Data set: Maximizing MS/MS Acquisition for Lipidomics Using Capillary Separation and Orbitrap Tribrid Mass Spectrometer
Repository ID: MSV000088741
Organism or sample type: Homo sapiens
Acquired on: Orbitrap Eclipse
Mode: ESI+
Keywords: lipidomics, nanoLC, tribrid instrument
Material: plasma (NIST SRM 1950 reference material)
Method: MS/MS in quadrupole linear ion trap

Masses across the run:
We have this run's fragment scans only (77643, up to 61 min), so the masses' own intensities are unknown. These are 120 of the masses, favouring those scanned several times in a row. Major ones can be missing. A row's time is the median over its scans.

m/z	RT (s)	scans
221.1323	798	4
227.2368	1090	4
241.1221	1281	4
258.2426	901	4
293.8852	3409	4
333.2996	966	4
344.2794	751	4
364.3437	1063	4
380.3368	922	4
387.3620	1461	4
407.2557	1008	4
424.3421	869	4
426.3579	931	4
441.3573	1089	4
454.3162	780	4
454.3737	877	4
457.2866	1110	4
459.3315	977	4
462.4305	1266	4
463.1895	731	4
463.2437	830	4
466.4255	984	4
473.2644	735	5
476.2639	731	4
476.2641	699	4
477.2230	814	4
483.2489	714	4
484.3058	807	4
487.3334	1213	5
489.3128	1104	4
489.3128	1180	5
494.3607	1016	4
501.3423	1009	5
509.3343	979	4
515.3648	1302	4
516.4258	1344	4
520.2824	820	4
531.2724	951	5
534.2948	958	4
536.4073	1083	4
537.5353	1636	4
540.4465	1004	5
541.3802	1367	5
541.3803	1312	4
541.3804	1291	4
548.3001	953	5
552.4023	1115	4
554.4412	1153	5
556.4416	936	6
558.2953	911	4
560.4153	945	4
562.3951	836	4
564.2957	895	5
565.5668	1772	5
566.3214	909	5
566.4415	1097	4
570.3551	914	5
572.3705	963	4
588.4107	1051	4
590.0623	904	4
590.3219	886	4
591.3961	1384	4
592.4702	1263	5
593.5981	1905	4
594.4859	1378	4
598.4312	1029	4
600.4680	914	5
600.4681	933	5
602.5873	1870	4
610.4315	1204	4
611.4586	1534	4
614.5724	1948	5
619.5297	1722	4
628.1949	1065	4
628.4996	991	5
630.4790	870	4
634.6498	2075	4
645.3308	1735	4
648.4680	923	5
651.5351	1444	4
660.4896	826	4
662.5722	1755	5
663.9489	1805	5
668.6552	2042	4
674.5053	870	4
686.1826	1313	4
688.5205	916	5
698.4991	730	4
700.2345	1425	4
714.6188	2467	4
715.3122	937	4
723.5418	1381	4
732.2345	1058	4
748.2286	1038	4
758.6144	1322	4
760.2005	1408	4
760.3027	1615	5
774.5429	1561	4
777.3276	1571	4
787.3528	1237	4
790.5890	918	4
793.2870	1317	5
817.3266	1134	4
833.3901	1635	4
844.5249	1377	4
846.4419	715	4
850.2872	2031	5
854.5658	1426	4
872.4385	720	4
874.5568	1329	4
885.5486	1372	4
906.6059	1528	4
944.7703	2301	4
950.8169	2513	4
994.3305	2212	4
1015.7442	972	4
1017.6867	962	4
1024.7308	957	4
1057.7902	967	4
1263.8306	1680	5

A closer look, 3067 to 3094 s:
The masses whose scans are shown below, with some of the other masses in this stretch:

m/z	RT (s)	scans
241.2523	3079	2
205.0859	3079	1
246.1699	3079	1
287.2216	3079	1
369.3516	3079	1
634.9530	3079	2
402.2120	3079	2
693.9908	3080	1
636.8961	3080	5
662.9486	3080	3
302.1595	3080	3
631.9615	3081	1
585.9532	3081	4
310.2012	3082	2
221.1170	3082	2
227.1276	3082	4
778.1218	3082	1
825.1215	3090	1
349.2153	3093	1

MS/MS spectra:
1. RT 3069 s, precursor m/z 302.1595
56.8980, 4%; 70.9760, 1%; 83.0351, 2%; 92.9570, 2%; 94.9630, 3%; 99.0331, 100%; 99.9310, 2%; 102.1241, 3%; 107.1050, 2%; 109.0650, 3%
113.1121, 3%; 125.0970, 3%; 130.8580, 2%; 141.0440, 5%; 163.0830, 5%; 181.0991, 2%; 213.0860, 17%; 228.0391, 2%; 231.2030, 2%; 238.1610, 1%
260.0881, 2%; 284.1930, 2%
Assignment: Ion formula C14H24NO6+; adduct and structure open. A better scan would help confirm this. Much of the strong signal is not assigned to this ion.

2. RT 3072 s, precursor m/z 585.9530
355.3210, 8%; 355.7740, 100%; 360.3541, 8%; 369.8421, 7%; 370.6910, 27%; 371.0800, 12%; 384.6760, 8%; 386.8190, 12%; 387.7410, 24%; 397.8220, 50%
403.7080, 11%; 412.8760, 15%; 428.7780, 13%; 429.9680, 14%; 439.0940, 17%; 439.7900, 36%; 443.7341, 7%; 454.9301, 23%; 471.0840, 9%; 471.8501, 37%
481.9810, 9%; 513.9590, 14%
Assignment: Likely inorganic or metal-containing ion.

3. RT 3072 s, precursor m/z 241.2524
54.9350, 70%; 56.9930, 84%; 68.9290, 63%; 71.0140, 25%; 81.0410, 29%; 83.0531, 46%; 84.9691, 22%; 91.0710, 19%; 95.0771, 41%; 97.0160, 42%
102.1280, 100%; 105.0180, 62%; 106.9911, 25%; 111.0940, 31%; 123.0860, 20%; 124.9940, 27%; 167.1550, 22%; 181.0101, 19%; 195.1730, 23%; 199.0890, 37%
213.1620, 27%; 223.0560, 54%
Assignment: No annotation.

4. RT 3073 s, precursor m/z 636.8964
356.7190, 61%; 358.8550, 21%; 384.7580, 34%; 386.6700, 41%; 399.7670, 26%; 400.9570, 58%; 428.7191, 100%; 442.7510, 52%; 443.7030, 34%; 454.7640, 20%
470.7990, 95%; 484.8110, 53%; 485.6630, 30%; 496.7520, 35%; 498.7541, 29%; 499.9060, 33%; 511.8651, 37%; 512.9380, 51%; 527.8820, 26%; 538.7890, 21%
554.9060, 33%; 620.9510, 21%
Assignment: Likely inorganic or metal-containing ion.

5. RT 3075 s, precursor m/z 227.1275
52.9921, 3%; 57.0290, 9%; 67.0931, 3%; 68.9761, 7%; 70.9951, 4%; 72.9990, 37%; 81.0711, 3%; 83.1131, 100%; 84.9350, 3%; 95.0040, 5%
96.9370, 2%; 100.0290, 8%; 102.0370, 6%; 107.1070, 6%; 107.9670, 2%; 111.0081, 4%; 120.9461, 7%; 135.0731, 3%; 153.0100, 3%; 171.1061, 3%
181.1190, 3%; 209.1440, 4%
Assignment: Ion formula C12H19O4+; adduct and structure open. A better scan would help confirm this. Much of the strong signal is not assigned to this ion.

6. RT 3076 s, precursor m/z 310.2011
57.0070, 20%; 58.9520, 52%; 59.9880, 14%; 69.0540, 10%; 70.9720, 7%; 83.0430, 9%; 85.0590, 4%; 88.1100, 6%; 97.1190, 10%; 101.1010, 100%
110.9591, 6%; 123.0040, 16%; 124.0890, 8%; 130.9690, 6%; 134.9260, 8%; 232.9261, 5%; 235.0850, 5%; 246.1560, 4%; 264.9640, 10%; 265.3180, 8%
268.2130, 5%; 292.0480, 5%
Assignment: Tentative composition C17H28NO4+. A better scan would help confirm this. Much of the strong signal is not assigned to this ion.

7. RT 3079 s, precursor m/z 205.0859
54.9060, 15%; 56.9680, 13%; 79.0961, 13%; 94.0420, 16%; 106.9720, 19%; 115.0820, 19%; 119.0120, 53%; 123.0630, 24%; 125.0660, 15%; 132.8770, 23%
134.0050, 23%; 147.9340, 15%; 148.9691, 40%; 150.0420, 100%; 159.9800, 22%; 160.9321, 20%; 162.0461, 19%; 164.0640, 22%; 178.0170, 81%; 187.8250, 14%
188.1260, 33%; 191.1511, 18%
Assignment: Tentative composition C12H13O3+. Much of the strong signal is not assigned to this ion.

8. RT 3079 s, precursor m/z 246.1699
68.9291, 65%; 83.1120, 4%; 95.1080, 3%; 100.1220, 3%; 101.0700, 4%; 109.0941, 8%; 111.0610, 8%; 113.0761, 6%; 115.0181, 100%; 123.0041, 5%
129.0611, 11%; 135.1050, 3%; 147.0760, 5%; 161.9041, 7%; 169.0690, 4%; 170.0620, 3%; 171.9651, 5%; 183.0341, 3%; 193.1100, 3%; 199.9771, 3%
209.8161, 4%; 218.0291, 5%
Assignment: Ion formula C12H24NO4+; adduct and structure open. A better scan would help confirm this.

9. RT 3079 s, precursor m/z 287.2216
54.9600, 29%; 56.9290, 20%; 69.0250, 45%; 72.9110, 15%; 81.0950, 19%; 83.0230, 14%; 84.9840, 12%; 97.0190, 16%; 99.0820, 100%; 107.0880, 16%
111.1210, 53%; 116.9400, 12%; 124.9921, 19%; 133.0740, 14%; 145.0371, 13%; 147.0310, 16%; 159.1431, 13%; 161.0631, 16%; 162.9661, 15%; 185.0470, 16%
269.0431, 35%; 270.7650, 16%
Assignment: Tentative composition C16H31O4+. Much of the strong signal is not assigned to this ion.

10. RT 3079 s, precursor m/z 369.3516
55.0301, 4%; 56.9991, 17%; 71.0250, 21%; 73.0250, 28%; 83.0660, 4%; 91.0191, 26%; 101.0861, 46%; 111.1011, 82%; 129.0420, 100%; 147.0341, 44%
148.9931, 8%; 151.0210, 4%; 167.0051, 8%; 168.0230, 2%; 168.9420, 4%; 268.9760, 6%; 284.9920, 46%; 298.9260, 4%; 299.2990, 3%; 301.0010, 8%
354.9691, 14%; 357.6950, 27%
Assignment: Tentative composition C27H45+. Possibly formed in the source. Much of the strong signal is not assigned to this ion.

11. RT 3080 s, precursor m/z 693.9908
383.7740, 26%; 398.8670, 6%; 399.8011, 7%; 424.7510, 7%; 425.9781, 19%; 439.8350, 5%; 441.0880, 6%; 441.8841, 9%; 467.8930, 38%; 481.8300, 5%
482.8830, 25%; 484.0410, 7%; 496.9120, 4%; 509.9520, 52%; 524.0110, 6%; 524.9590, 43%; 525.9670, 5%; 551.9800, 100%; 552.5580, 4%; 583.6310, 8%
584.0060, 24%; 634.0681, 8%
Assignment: Likely inorganic or metal-containing ion.

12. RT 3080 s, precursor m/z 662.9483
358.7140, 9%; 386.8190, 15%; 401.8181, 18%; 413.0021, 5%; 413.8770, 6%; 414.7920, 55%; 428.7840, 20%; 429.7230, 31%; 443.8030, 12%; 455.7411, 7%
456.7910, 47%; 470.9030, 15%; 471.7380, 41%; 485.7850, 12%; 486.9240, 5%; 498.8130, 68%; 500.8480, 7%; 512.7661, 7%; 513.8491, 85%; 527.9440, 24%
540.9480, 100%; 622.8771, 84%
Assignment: Likely inorganic or metal-containing ion.

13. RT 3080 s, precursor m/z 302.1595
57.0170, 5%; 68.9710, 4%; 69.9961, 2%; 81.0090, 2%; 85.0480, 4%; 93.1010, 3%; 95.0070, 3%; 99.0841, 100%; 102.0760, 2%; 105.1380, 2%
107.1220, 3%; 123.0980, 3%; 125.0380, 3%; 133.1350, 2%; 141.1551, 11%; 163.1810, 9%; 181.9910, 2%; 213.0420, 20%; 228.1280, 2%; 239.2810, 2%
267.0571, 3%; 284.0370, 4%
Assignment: Tentative composition C14H24NO6+. A better scan would help confirm this. Much of the strong signal is not assigned to this ion.

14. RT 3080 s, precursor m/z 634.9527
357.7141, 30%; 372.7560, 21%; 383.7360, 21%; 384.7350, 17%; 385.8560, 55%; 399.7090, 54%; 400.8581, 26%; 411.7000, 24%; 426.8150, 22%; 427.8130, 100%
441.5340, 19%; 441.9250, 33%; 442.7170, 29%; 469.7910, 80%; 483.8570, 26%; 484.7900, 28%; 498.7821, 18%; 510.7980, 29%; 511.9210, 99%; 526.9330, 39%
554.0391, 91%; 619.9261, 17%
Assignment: Likely inorganic or metal-containing ion.

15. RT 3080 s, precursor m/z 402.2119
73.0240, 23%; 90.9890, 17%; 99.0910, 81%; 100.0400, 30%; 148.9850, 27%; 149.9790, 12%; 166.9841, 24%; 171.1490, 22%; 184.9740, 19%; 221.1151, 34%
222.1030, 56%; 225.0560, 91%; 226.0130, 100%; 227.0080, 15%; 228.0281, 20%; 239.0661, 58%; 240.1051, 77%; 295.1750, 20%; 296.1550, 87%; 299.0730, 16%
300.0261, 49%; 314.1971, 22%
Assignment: Likely siloxane background ion. A better scan would help confirm this.

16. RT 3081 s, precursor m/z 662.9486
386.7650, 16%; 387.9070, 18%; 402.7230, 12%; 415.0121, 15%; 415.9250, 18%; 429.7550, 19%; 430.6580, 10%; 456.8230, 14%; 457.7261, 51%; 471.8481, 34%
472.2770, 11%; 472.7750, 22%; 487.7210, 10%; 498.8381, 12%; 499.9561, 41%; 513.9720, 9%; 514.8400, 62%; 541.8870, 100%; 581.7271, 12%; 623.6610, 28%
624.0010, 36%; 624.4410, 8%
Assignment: Likely inorganic or metal-containing ion.

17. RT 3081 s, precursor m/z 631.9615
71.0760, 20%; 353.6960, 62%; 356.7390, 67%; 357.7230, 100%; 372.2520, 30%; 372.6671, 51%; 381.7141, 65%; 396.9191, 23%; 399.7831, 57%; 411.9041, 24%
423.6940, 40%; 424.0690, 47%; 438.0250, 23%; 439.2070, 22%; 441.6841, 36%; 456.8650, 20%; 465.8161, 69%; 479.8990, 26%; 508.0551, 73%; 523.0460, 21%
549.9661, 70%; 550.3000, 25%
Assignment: Likely inorganic or metal-containing ion.

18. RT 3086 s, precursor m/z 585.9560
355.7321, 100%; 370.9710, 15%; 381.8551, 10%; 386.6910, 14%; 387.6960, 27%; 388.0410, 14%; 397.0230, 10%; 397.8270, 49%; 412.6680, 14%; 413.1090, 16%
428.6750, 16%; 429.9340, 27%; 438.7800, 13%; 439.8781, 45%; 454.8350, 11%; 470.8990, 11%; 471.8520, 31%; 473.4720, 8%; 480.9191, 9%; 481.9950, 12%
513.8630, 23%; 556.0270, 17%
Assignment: Likely inorganic or metal-containing ion.

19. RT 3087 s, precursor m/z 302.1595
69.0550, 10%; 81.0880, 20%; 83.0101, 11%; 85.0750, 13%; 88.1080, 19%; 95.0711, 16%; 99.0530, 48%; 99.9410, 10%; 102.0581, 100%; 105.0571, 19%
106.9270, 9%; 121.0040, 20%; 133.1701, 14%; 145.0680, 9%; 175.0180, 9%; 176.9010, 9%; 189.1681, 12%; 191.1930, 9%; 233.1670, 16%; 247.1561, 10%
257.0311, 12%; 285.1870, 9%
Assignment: Ion formula C14H24NO6+; adduct and structure open. A better scan would help confirm this. Much of the strong signal is not assigned to this ion.

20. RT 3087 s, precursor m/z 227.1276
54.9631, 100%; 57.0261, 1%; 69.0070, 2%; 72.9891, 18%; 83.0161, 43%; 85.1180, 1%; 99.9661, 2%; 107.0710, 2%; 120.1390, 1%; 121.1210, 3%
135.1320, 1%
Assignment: Ion formula C12H19O4+; adduct and structure open. A better scan would help confirm this. Much of the strong signal is not assigned to this ion.

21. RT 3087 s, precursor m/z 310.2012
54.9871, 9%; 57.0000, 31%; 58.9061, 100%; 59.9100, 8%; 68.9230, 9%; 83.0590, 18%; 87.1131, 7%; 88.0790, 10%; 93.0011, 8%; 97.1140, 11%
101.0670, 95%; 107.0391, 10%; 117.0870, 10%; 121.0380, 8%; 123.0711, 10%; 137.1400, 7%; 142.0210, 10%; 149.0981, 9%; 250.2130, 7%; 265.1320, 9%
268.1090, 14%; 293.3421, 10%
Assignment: Tentative composition C17H28NO4+. Much of the strong signal is not assigned to this ion.

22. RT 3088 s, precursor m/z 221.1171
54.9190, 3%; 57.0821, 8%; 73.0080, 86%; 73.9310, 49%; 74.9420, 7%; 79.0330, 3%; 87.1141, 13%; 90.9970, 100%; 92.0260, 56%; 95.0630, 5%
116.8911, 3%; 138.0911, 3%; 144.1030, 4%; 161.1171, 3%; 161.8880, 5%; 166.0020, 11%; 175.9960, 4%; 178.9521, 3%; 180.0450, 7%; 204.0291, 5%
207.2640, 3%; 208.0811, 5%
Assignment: Tentative composition C13H17O3+. Much of the strong signal is not assigned to this ion.

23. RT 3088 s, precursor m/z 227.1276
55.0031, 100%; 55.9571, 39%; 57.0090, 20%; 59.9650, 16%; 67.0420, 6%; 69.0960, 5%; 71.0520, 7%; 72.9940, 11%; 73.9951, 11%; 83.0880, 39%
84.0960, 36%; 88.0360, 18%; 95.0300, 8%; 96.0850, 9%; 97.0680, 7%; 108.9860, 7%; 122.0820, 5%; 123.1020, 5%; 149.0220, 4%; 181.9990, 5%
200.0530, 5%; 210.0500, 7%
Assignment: Ion formula C12H19O4+; adduct and structure open. A better scan would help confirm this. Much of the strong signal is not assigned to this ion.

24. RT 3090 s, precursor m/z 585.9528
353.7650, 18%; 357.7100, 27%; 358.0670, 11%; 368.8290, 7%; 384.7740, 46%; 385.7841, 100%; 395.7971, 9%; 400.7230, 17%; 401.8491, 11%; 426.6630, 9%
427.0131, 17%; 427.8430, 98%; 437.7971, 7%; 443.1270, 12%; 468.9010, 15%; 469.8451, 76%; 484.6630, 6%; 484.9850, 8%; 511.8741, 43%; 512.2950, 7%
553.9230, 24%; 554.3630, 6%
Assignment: Likely inorganic or metal-containing ion.

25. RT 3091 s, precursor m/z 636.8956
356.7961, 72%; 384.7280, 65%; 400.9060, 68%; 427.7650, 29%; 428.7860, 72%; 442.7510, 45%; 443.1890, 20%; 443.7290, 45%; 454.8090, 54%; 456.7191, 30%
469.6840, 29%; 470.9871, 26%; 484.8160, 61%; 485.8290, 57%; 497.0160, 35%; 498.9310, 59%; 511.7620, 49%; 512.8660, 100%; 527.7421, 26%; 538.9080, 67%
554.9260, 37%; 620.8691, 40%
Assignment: Likely inorganic or metal-containing ion.

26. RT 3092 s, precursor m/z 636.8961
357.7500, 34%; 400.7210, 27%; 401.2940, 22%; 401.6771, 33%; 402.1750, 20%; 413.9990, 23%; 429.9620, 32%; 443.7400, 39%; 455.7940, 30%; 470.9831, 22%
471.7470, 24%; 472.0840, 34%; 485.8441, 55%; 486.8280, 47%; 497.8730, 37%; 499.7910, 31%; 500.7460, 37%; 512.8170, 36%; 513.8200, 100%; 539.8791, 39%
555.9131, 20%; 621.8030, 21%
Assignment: Likely inorganic or metal-containing ion.

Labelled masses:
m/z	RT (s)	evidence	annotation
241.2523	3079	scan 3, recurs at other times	no label (perhaps background, or a peak's tail)
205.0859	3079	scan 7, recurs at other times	tentatively C12H13O3+ (the spectrum may be mixed) (perhaps background, or a peak's tail)
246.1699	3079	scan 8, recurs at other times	probably C12H24NO4+ (perhaps background, or a peak's tail)
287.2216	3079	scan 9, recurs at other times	tentatively C16H31O4+ (the spectrum may be mixed) (perhaps background, or a peak's tail)
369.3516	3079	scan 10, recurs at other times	tentatively C27H45+ (the spectrum may be mixed) (perhaps background, or a peak's tail)
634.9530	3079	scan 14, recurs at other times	probably an inorganic or metal-containing ion (perhaps background, or a peak's tail)
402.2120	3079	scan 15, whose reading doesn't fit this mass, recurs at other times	no label (perhaps background, or a peak's tail)
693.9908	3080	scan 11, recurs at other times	probably an inorganic or metal-containing ion (perhaps background, or a peak's tail)
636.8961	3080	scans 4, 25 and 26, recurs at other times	probably an inorganic or metal-containing ion (perhaps background, or a peak's tail)
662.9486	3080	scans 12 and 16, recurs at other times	probably an inorganic or metal-containing ion (perhaps background, or a peak's tail)
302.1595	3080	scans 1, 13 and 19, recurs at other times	probably C14H24NO6+ (the spectrum may be mixed) (perhaps background, or a peak's tail)
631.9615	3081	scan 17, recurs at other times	probably an inorganic or metal-containing ion (perhaps background, or a peak's tail)
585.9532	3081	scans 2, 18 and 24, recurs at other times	probably an inorganic or metal-containing ion (perhaps background, or a peak's tail)
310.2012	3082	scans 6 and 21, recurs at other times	tentatively C17H28NO4+ (the spectrum may be mixed) (perhaps background, or a peak's tail)
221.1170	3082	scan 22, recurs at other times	tentatively C13H17O3+ (the spectrum may be mixed) (perhaps background, or a peak's tail)
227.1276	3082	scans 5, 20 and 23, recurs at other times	probably C12H19O4+ (the spectrum may be mixed) (perhaps background, or a peak's tail)
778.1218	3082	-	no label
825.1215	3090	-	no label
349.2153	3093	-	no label